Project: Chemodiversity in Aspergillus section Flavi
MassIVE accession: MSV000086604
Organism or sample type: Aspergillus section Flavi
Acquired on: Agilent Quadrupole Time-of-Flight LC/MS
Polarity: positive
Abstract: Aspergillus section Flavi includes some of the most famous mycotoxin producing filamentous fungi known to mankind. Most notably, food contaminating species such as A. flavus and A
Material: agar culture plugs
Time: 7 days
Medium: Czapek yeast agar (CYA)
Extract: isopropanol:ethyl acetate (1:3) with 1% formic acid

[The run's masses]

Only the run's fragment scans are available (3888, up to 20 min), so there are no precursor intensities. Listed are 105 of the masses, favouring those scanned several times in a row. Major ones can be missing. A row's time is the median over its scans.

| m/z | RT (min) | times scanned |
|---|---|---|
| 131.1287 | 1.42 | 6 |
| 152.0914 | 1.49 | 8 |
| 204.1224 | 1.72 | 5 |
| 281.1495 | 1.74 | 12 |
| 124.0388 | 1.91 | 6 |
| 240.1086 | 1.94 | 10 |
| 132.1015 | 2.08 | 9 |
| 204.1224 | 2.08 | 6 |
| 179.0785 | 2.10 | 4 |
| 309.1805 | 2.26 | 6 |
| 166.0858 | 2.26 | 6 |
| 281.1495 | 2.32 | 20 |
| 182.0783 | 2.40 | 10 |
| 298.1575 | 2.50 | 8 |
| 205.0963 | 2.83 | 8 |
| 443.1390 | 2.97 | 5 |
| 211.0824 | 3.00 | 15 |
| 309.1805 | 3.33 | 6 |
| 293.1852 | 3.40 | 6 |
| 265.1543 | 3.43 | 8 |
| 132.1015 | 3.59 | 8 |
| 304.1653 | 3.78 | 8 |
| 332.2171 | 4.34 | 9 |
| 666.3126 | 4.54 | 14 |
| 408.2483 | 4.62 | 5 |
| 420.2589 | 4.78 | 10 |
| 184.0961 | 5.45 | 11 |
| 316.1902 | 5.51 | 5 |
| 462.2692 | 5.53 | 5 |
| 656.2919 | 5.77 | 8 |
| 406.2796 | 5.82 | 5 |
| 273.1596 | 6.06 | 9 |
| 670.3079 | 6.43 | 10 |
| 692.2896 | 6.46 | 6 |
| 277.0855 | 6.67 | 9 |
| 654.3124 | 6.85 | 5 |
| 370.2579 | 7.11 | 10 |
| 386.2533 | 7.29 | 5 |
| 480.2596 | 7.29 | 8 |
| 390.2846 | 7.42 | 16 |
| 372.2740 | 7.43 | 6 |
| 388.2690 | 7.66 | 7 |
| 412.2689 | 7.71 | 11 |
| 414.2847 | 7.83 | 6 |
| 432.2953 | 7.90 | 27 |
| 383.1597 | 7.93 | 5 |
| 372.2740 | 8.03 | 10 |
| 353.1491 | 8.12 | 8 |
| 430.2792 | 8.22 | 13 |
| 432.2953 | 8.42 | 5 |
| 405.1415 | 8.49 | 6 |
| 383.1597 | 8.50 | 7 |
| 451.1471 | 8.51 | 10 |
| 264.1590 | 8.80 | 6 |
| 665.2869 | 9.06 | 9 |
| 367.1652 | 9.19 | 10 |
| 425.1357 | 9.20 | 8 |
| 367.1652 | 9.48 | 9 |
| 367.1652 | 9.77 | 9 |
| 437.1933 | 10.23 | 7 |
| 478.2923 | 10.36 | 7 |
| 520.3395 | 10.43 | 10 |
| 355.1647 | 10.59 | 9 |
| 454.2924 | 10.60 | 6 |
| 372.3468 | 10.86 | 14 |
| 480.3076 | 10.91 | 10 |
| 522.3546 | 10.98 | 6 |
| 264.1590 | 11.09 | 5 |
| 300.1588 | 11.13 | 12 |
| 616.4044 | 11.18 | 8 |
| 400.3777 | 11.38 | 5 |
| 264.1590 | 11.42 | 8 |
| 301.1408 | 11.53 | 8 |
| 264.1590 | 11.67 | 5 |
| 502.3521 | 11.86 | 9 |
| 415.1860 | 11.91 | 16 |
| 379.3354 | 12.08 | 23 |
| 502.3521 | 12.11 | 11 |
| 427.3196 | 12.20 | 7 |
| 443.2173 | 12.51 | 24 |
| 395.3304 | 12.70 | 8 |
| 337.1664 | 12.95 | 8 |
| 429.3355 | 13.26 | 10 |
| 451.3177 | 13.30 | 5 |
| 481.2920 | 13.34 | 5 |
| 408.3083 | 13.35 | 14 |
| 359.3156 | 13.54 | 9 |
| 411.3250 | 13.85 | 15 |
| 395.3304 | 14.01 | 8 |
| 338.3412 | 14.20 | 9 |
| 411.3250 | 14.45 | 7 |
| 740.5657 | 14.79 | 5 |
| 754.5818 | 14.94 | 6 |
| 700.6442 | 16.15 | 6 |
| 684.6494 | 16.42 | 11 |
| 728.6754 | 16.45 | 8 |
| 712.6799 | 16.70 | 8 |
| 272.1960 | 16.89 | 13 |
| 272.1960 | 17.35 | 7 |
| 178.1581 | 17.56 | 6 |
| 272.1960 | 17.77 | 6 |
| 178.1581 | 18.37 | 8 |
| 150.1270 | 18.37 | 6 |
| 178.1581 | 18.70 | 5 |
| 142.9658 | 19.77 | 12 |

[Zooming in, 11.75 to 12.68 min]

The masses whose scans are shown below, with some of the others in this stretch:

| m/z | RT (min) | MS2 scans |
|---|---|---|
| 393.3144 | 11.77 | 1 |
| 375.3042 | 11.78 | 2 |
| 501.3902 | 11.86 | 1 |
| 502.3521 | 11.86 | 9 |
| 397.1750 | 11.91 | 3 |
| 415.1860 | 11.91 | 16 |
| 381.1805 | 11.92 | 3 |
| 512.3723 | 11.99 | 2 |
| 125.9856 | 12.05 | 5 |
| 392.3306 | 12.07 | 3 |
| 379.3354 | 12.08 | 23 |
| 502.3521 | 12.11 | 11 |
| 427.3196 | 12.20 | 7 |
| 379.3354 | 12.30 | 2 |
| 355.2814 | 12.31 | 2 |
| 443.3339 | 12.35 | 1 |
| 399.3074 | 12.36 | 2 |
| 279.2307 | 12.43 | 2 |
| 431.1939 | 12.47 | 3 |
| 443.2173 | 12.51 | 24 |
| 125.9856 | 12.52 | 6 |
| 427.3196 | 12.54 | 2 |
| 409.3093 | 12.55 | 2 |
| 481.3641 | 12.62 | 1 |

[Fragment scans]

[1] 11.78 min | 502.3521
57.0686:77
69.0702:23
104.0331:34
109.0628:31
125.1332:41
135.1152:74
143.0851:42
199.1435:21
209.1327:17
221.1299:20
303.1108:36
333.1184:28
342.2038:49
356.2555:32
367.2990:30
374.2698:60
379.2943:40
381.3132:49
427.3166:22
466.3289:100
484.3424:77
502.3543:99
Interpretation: Best ion formula, uncertain: C30H48NO5+.

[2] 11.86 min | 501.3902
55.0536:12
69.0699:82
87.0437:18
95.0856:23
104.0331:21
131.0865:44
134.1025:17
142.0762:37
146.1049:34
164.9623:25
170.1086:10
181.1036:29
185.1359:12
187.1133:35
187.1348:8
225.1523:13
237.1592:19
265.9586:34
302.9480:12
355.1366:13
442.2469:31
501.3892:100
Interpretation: Fragments with one fitting formula: 95.0856 C7H11+, 87.0437 C4H7O2+, 69.0699 C5H9+, 55.0536 C4H7+.

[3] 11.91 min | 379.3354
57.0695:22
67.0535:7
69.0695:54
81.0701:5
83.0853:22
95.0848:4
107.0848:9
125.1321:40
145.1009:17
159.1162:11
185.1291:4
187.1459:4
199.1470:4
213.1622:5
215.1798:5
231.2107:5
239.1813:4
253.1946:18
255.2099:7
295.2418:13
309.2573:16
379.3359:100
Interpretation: [M+H-H2O]+ of C28H44O; best candidate, uncertain: Ergosterol, CC(C)C(C)C=CC(C)C1CCC2C3=CC=C4CC(O)CCC4(C)C3CCC21C.
Fragment ions:
  379.3359 precursor
  309.2573 C23H33+ loss of C5H10
  295.2418 C22H31+ loss of C6H12
  255.2099 C19H27+ loss of C9H16
  253.1946 C19H25+ loss of C9H18
  231.2107 C17H27+ loss of C11H16
  215.1798 C16H23+ loss of C12H20
  213.1622 C16H21+ loss of C12H22
  199.1470 C15H19+ loss of C13H24
  159.1162 C12H15+
  145.1009 C11H13+
  125.1321 C9H17+
  107.0848 C8H11+
  95.0848 C7H11+
  83.0853 C6H11+
  81.0701 C6H9+
  69.0695 C5H9+
  67.0535 C5H7+
  57.0695 C4H9+
Chance of each structure for C28H44O [M+H-H2O]+:
  Ergosterol, CC(C)C(C)C=CC(C)C1CCC2C3=CC=C4CC(O)CCC4(C)C3CCC21C, p=56%
  none of these, p=44%

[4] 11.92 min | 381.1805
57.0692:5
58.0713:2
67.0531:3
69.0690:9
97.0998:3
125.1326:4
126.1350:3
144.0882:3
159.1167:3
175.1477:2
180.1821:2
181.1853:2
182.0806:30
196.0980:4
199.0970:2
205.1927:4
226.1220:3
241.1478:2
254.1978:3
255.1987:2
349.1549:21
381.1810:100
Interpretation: C22H25N2O4+; most likely C22H24N2O4 as [M+H]+. No structure assigned.
Fragment ions:
  381.1810 precursor
  349.1549 C21H21N2O3+ loss of CH4O
  226.1220 C15H16NO+ loss of C7H9NO3
  196.0980 C13H12N2+•
  182.0806 C9H12NO3+ loss of C13H13NO
  175.1477 C13H19+
  159.1167 C12H15+
  125.1326 C9H17+
  69.0690 C5H9+
  67.0531 C5H7+
  57.0692 C4H9+

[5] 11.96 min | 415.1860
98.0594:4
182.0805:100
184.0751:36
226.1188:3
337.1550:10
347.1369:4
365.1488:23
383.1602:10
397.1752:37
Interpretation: Level 4: C22H26N2O6 | [M+H]+.
Fragment ions:
  397.1752 C22H25N2O5+ loss of H2O
  383.1602 C21H23N2O5+ loss of CH4O
  365.1488 C21H21N2O4+
  337.1550 C20H21N2O3+ loss of C2H6O3
  184.0751 C12H10NO+
  182.0805 C9H12NO3+
  98.0594 C5H8NO+

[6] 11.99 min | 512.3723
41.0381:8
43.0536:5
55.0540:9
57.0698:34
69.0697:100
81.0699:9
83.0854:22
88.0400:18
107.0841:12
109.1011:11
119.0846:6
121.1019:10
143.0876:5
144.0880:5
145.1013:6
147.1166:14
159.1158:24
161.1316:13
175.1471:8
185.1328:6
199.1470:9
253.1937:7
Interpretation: Ion formula C32H50NO4+; adduct and structure open.
Fragment ions:
  253.1937 C19H25+
  199.1470 C15H19+
  185.1328 C14H17+
  175.1471 C13H19+
  161.1316 C12H17+
  159.1158 C12H15+
  147.1166 C11H15+
  145.1013 C11H13+
  119.0846 C9H11+
  109.1011 C8H13+
  88.0400 C3H6NO2+
  83.0854 C6H11+
  81.0699 C6H9+
  69.0697 C5H9+
  57.0698 C4H9+
  55.0540 C4H7+
  43.0536 C3H7+
  41.0381 C3H5+
Chance of each structure for C32H49NO4 [M+H]+:
  1-(ergostan-3beta-yl)-aspartate, CC(C)C(C)C=CC(C)C1CCC2C3=CC=C4CC(OC(=O)C(N)CC(=O)O)CCC4(C)C3CCC21C, p=37%
  none of these, p=63%

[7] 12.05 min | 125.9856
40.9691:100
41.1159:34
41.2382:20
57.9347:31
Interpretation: Reads as inorganic or metal-containing ion.

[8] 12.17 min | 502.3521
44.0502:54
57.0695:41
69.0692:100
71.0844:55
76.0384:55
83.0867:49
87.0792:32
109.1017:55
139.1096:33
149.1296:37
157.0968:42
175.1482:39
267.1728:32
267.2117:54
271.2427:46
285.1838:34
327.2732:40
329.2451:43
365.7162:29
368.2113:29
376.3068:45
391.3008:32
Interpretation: Best ion formula, uncertain: C30H48NO5+.

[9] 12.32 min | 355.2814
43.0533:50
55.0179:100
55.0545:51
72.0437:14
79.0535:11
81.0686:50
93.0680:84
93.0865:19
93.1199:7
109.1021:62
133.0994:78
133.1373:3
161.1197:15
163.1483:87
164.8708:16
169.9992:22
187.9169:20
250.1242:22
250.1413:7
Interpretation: Fragments with one fitting formula: 79.0535 C6H7+, 72.0437 C3H6NO+, 55.0545 C4H7+, 55.0179 C3H3O+.

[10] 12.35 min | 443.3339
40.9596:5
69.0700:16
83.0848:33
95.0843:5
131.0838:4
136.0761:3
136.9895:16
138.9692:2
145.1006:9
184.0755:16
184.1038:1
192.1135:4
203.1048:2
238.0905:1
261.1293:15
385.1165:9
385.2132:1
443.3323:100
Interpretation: Fragments with one fitting formula: 145.1006 C11H13+, 83.0848 C6H11+, 69.0700 C5H9+.

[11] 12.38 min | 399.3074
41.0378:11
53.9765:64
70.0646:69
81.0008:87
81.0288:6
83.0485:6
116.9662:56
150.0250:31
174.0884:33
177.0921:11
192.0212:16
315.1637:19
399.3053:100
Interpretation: Fragments with one fitting formula: 70.0646 C4H8N+, 41.0378 C3H5+. Possible markers: 70.0646 (proline immonium).

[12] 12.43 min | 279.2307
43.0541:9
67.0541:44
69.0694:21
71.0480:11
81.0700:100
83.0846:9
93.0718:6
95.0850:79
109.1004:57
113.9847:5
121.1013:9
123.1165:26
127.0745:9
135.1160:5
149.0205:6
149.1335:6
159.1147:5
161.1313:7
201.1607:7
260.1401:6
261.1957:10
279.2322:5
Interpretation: Ion formula C18H31O2+; adduct and structure open.
Fragment ions:
  279.2322 precursor
  161.1313 C12H17+ loss of C6H14O2
  135.1160 C10H15+ loss of C8H16O2
  127.0745 C7H11O2+ loss of C11H20
  123.1165 C9H15+ loss of C9H16O2
  121.1013 C9H13+ loss of C9H18O2
  109.1004 C8H13+ loss of C10H18O2
  95.0850 C7H11+ loss of C11H20O2
  83.0846 C6H11+ loss of C12H20O2
  81.0700 C6H9+ loss of C12H22O2
  71.0480 C4H7O+
  69.0694 C5H9+
  67.0541 C5H7+
  43.0541 C3H7+

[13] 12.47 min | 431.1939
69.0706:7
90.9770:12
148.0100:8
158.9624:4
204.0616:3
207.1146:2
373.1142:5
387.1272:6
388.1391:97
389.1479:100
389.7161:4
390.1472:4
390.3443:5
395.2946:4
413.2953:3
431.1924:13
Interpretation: C24H28N2NaO4+; most likely C24H28N2O4 as [M+Na]+. No structure assigned. Another ion of the same compound would help confirm this.
Fragment ions:
  431.1924 precursor
  389.1479 C21H22N2NaO4+ loss of C3H6
  388.1391 C21H21N2NaO4+•
  373.1142 C20H18N2NaO4+ loss of C4H10
  69.0706 C5H9+

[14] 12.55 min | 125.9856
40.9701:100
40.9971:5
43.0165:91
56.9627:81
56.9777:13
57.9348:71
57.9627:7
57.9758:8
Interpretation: Reads as inorganic or metal-containing ion. A better scan would help confirm this.

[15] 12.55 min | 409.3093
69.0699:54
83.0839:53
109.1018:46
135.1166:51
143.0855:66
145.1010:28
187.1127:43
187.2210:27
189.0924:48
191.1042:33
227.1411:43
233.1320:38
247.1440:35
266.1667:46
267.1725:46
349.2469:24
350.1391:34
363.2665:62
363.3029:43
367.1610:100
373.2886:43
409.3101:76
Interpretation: Best ion formula, uncertain: C28H41O2+.

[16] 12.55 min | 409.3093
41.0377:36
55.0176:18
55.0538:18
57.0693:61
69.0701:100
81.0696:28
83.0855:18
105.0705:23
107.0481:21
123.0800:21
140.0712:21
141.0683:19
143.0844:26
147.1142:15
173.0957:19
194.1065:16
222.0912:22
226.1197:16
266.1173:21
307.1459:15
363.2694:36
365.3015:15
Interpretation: Ion formula C28H41O2+; adduct and structure open. Another ion of the same compound would help confirm this.
Fragment ions:
  173.0957 C12H13O+
  143.0844 C11H11+
  123.0800 C8H11O+
  107.0481 C7H7O+
  105.0705 C8H9+
  83.0855 C6H11+
  81.0696 C6H9+
  69.0701 C5H9+
  57.0693 C4H9+
  55.0538 C4H7+
  55.0176 C3H3O+
  41.0377 C3H5+

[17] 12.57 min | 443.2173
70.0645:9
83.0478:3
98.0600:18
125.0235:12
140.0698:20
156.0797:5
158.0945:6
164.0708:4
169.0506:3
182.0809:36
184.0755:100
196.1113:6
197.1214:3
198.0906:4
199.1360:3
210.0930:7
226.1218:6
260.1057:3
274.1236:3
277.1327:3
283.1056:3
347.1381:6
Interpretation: Fragments with one fitting formula: 156.0797 C11H10N+, 125.0235 C6H5O3+, 98.0600 C5H8NO+, 70.0645 C4H8N+.

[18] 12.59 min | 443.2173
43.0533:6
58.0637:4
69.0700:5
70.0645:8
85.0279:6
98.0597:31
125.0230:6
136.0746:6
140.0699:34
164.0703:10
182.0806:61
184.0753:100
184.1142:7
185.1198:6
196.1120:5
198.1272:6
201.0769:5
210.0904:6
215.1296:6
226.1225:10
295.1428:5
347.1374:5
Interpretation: Ranked ion formulas (unconfirmed): C24H31N2O6+, score 0.68. The first would be C24H30N2O6 as [M+H]+. Assuming C24H31N2O6+: assigned product ions: 347.1374 C21H19N2O3+, 295.1428 C18H19N2O2+, 226.1225 C15H16NO+, 210.0904 C14H12NO+, 198.1272 C14H16N+, 196.1120 C14H14N+, 184.0753 C12H10NO+, 182.0806 C9H12NO3+, 164.0703 C9H10NO2+, 140.0699 C7H10NO2+, 136.0746 C8H10NO+, 125.0230 C6H5O3+, 98.0597 C5H8NO+, 85.0279 C4H5O2+, 70.0645 C4H8N+, 69.0700 C5H9+, 43.0533 C3H7+.

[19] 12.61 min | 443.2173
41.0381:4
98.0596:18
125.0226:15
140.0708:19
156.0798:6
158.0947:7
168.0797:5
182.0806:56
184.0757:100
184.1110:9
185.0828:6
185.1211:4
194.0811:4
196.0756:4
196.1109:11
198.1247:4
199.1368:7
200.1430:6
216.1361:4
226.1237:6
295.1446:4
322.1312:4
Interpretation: Fragments with one fitting formula: 156.0798 C11H10N+, 140.0708 C7H10NO2+, 98.0596 C5H8NO+.

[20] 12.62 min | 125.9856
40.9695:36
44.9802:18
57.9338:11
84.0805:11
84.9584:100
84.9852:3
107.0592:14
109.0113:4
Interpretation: Reads as inorganic or metal-containing ion. A better scan would help confirm this.

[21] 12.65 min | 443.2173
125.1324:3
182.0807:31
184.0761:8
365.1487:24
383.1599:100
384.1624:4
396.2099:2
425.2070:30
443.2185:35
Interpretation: Ion formula C24H31N2O6+; adduct and structure open.
Fragment ions:
  443.2185 precursor
  425.2070 C24H29N2O5+ loss of H2O
  383.1599 C21H23N2O5+ loss of C3H8O
  365.1487 C21H21N2O4+
  184.0761 C12H10NO+
  182.0807 C9H12NO3+

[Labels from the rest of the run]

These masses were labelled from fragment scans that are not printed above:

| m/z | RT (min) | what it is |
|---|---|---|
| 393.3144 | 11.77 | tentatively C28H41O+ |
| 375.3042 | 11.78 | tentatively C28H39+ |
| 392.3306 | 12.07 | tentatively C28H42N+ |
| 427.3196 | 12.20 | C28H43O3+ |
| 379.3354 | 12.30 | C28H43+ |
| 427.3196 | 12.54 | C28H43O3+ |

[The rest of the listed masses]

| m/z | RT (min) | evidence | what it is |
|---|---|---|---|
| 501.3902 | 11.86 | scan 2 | unassigned |
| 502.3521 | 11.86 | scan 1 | tentatively C30H48NO5+ |
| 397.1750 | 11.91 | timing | probably [M+H-H2O]+ of the molecule that gives 415.1860 (C22H26N2O6) |
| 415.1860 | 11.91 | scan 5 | probably C22H26N2O6 [M+H]+ |
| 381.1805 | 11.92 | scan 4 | probably C22H24N2O4 [M+H]+ |
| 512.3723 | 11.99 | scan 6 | C32H50NO4+ |
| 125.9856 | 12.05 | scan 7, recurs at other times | probably an inorganic or metal-containing ion (perhaps background, or a peak's tail) |
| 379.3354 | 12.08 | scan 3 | tentatively Ergosterol, C28H44O [M+H-H2O]+ |
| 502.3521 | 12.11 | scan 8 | tentatively C30H48NO5+ |
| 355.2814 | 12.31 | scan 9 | unassigned |
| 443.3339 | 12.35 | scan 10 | unassigned |
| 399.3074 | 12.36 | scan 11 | unassigned |
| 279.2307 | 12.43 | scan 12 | C18H31O2+ |
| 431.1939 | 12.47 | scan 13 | probably C24H28N2O4 [M+Na]+ |
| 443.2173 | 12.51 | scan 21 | C24H31N2O6+ |
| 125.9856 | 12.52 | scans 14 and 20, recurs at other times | probably an inorganic or metal-containing ion (perhaps background, or a peak's tail) |
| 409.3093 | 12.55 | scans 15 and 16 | tentatively C28H41O2+ |
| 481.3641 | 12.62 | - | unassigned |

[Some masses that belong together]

- At 11.91 min, 2 masses probably come from one molecule, C22H26N2O6: 415.1860 [M+H]+ and 397.1750 [M+H-H2O]+.